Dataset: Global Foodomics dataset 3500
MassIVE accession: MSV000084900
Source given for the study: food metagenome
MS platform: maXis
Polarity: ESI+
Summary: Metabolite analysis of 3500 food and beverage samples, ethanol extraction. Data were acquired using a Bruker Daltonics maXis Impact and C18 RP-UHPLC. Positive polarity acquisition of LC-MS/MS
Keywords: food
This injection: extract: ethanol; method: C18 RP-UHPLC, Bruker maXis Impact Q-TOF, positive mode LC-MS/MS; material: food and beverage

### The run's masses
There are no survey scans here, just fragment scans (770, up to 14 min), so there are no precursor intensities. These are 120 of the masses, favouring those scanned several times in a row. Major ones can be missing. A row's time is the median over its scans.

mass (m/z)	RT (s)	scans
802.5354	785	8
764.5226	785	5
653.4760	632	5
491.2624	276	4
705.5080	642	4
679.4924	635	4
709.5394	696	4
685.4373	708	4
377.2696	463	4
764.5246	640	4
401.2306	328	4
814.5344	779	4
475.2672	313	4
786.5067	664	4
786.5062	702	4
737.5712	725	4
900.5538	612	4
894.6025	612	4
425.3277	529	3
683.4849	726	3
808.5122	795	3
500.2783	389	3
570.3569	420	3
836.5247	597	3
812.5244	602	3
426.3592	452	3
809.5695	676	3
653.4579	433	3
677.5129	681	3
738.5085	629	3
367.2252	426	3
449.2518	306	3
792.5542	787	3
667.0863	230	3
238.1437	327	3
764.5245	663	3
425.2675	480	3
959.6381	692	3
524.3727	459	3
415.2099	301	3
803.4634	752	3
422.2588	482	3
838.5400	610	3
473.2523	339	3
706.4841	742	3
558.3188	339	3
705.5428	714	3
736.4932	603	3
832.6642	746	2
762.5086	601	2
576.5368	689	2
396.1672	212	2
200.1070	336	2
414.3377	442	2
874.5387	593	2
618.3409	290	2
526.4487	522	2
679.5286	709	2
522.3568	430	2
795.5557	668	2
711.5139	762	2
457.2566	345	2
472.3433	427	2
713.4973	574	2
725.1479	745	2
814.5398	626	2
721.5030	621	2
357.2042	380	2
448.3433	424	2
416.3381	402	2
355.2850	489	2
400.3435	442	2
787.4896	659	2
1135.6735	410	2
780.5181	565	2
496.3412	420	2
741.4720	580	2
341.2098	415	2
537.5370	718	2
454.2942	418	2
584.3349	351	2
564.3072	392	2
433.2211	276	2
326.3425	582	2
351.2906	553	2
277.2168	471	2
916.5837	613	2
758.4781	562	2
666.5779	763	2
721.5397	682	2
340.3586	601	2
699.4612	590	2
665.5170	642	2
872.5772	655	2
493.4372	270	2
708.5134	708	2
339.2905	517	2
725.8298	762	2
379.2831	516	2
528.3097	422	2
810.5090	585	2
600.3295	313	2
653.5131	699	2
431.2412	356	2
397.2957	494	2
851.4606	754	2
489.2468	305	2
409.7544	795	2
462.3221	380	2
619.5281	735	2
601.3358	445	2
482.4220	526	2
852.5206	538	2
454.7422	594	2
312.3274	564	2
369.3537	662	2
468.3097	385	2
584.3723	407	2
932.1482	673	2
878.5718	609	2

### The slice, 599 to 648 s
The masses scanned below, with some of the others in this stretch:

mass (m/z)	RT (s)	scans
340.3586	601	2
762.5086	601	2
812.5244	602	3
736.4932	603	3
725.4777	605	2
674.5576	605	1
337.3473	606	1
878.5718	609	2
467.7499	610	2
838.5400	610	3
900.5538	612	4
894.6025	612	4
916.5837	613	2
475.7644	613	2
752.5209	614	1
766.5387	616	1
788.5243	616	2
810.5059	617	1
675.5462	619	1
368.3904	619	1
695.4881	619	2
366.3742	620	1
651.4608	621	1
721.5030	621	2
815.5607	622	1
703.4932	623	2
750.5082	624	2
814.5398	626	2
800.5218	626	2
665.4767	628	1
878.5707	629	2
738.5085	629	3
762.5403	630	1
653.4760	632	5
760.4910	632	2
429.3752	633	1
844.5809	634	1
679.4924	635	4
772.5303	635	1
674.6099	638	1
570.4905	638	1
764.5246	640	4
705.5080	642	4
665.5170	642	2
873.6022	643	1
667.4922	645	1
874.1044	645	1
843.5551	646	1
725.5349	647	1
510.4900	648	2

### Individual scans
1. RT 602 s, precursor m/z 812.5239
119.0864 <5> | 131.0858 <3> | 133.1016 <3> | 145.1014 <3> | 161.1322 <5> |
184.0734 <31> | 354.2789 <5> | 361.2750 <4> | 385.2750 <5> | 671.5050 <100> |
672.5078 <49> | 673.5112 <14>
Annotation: Ion formula C47H75NO8P+; adduct and structure open. Class: Glycerophospholipids.
Peaks:
- 119.0864 C9H11+
- 161.1322 C12H17+
- 361.2750 C23H37O3+
- 385.2750 C25H37O3+
- 671.5050 C45H67O4+

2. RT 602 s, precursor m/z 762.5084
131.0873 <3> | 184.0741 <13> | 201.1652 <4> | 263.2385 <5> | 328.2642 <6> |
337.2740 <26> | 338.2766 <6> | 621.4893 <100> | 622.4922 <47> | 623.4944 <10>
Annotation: Ion formula C43H73NO8P+; adduct and structure open. Class: Glycerophospholipids.
Peaks:
- 263.2385 C18H31O+
- 328.2642 C22H34NO+
- 337.2740 C21H37O3+
- 621.4893 C41H65O4+

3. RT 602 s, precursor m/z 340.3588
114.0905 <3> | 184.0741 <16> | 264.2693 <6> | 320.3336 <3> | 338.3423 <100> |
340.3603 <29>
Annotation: Ion formula C22H46NO+; adduct and structure open. A better scan would help confirm this.

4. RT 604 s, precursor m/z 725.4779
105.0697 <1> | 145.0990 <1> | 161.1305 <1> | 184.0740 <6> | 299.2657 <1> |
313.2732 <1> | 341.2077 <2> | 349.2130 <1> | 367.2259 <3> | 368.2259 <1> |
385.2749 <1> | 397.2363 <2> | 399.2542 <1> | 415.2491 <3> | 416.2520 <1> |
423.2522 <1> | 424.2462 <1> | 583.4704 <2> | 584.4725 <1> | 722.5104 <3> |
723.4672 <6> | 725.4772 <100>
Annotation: Fragments with one fitting formula: 105.0697 C8H9+.

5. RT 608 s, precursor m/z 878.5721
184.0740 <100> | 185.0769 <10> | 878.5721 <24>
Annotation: Lipid: PC 44:12 (C52H80NO8P, [M+H]+).

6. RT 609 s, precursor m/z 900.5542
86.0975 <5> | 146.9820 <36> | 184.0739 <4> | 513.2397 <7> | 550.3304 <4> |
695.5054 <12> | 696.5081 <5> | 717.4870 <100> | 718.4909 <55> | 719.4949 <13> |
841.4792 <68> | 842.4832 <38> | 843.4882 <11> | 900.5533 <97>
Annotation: Comes out with scan 5, and together they fit one molecule, C52H80NO8P, as [M+H]+ there and [M+Na]+ here. Likely the lipid PC 44:12 (C52H80NO8P, [M+Na]+).
Peaks:
- 86.0975 C5H12N+
- 146.9820 C2H5NaO4P+
- 841.4792 C49H71NaO8P+ (C3H9N lost)
- 900.5533 precursor

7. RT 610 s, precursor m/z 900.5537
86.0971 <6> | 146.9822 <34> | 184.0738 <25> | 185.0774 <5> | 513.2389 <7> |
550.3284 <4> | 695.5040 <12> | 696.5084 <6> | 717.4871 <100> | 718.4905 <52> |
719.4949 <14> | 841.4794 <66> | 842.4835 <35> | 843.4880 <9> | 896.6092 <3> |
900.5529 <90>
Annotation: Appears at about the same time as scan 5, and the two masses fit one molecule, C52H80NO8P, as [M+H]+ there and [M+Na]+ here. Likely the lipid PC 44:12 (C52H80NO8P, [M+Na]+).
Peaks:
- 86.0971 C5H12N+
- 146.9822 C2H5NaO4P+
- 513.2389 C27H39NaO6P+
- 841.4794 C49H71NaO8P+ (C3H9N lost)
- 900.5529 precursor

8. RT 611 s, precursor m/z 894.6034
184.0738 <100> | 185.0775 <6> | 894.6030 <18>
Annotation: Ion formula probably C53H85NO8P+. This ion alone may not settle the call.

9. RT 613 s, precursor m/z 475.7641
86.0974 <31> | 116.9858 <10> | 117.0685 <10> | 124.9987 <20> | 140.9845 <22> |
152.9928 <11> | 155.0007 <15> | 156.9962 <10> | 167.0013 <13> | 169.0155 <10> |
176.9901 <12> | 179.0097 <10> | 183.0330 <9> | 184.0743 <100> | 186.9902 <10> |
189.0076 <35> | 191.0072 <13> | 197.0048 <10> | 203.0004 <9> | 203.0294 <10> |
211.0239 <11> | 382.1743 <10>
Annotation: No confident match or formula.

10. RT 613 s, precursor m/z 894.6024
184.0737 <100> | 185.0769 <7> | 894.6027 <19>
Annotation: Ion formula probably C53H85NO8P+.

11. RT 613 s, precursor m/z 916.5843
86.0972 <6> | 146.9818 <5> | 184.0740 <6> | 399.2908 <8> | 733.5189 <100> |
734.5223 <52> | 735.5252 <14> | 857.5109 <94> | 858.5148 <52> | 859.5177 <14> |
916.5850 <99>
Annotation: Likely formula C53H84NO8P ([M+Na]+, ion C53H84NNaO8P+). Class: Glycerophospholipids.
Peaks:
- 86.0972 C5H12N+
- 146.9818 C2H5NaO4P+
- 399.2908 C26H39O3+
- 857.5109 C50H75NaO8P+ (C3H9N lost)
- 916.5850 precursor

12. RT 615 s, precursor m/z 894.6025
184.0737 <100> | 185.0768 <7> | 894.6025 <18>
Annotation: Elutes with scan 11, and together they fit one molecule, C53H84NO8P, as [M+Na]+ there and [M+H]+ here. So this ion is probably C53H85NO8P+.

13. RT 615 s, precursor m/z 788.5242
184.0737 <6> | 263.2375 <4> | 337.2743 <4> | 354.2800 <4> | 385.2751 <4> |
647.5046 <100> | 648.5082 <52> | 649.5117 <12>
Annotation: Ion formula C45H75NO8P+; adduct and structure open. Class: Glycerophospholipids.
Peaks:
- 337.2743 C21H37O3+
- 354.2800 C24H36NO+
- 647.5046 C43H67O4+

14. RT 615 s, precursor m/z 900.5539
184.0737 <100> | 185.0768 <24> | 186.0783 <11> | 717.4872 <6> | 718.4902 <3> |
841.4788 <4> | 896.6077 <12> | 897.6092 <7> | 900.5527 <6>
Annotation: Appears at about the same time as scan 5, and together they fit one molecule, C52H80NO8P, as [M+H]+ there and [M+Na]+ here. So this ion is probably C52H80NNaO8P+.
Peaks:
- 841.4788 C49H71NaO8P+ (C3H9N lost)
- 900.5527 precursor

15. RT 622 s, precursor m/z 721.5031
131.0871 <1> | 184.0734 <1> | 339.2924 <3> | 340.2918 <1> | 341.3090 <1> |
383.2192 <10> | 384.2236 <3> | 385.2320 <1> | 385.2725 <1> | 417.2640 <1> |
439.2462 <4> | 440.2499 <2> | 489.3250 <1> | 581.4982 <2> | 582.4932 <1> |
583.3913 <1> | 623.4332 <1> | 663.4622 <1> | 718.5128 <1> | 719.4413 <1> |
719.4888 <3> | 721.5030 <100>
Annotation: Ion formula probably C40H74KO8+. This ion alone may not settle the call.
Peaks:
- 383.2192 C19H36KO5+
- 385.2725 C20H42KO4+
- 417.2640 C20H42KO6+
- 439.2462 C22H40KO6+
- 663.4622 C37H68KO7+ (C3H6O lost)
- 721.5030 precursor

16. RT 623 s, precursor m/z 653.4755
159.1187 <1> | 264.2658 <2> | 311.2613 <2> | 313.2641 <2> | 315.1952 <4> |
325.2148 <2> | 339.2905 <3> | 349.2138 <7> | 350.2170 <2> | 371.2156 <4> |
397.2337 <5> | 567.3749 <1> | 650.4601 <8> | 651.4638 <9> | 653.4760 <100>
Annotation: Ion formula probably C39H66NaO6+. A better scan would help confirm this.

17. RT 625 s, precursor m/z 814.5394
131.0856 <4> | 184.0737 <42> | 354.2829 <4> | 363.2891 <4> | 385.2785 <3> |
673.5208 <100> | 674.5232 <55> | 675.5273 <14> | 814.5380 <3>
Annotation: Ion formula C47H77NO8P+; adduct and structure open. Class: Glycerophospholipids.
Peaks:
- 363.2891 C23H39O3+
- 673.5208 C45H69O4+
- 814.5380 precursor

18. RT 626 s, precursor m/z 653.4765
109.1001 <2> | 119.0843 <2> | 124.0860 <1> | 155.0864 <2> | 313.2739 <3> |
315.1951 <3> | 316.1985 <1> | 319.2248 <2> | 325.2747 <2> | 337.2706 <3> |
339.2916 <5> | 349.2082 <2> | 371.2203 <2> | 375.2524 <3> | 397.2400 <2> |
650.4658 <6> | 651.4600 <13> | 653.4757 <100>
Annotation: Ion formula probably C39H66NaO6+. A better scan would help confirm this.

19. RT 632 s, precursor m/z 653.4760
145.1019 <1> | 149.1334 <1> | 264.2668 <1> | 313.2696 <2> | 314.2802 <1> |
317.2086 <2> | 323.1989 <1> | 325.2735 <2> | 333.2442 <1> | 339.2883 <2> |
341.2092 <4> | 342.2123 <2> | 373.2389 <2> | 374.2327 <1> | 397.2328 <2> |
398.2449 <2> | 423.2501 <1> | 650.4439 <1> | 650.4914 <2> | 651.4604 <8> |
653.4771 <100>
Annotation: Ion formula probably C39H66NaO6+.

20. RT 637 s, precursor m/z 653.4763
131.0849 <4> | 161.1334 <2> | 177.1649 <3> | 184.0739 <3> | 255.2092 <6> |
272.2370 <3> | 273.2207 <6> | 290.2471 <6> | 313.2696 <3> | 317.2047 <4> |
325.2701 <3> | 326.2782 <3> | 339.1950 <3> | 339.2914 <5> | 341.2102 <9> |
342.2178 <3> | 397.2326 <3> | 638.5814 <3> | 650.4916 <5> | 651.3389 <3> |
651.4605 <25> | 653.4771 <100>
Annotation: Ion formula probably C39H66NaO6+.

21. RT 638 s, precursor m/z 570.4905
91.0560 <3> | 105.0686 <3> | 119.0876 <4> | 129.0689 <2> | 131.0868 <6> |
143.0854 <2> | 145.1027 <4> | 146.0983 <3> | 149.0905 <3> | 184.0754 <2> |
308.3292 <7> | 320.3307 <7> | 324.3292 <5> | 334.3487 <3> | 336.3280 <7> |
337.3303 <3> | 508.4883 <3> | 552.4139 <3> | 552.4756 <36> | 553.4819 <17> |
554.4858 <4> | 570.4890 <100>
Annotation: Fragments with one fitting formula: 143.0854 C11H11+.

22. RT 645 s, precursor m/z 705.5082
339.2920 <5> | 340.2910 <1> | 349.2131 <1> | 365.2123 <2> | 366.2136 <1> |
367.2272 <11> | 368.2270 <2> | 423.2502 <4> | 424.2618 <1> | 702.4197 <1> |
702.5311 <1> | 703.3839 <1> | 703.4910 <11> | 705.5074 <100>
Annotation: Ion formula C43H70NaO6+; adduct and structure open.

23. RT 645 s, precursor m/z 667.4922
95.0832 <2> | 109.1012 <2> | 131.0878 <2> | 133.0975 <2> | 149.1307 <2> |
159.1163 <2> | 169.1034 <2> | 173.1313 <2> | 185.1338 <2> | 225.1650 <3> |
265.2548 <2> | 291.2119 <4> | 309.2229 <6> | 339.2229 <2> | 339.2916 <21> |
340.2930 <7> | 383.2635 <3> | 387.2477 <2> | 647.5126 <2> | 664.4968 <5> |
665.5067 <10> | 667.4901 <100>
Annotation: Ion formula probably C40H68NaO6+.
Peaks:
- 109.1012 C8H13+
- 159.1163 C12H15+
- 185.1338 C14H17+
- 225.1650 C17H21+
- 291.2119 C22H27+
- 309.2229 C22H29O+
- 339.2916 C21H39O3+
- 667.4901 precursor

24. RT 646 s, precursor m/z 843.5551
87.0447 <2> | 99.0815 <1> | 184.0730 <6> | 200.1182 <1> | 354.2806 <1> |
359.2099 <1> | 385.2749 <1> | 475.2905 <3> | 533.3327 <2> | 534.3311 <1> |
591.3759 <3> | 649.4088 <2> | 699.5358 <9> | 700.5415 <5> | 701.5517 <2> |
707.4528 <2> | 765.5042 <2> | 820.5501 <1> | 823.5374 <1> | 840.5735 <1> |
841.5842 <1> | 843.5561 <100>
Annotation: Fragments with one fitting formula: 87.0447 C4H7O2+.

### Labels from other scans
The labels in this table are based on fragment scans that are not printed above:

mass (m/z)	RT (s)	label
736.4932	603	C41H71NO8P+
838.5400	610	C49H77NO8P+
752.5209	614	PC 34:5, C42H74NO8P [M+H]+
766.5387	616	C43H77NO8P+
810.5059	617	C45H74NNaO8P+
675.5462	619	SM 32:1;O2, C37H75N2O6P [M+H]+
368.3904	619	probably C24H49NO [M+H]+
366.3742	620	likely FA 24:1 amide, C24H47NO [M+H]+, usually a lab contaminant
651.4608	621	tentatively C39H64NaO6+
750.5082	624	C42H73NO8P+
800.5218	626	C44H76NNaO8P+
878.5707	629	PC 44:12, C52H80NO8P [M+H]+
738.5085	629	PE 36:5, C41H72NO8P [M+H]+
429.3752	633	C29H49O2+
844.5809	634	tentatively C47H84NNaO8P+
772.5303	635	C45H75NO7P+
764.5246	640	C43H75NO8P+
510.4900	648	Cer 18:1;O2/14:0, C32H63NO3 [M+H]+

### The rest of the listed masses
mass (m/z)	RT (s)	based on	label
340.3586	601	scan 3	probably C22H46NO+
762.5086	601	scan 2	C43H73NO8P+
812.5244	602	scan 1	C47H75NO8P+
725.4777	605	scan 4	no label
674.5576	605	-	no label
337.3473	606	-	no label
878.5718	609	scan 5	PC 44:12, C52H80NO8P [M+H]+
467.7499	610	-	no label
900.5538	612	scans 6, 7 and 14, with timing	probably [M+Na]+ of the molecule that gives 878.5718 (PC 44:12)
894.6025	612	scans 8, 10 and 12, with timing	probably [M+H]+ of the molecule that gives 916.5837 (C53H84NO8P)
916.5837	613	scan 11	probably C53H84NO8P [M+Na]+
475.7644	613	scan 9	no label
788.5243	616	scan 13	C45H75NO8P+
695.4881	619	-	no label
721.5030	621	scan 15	tentatively C40H74KO8+
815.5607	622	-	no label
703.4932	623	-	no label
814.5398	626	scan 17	C47H77NO8P+
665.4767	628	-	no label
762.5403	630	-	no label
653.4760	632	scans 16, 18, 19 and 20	tentatively C39H66NaO6+
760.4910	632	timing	probably [M+Na]+ of the molecule that gives 738.5085 (PE 36:5)
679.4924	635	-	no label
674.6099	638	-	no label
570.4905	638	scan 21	no label
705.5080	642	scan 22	probably C43H70NaO6+
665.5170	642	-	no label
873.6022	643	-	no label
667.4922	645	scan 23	tentatively C40H68NaO6+
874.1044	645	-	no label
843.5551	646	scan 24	no label
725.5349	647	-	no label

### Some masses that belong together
- At 609 s, 2 masses probably come from one molecule, PC 44:12 (C52H80NO8P): 878.5718 [M+H]+ and 900.5538 [M+Na]+.
- At 613 s, 2 masses probably come from one molecule, C53H84NO8P: 916.5837 [M+Na]+ and 894.6025 [M+H]+.
- At 629 s, 2 masses probably come from one molecule, PE 36:5 (C41H72NO8P): 738.5085 [M+H]+ and 760.4910 [M+Na]+.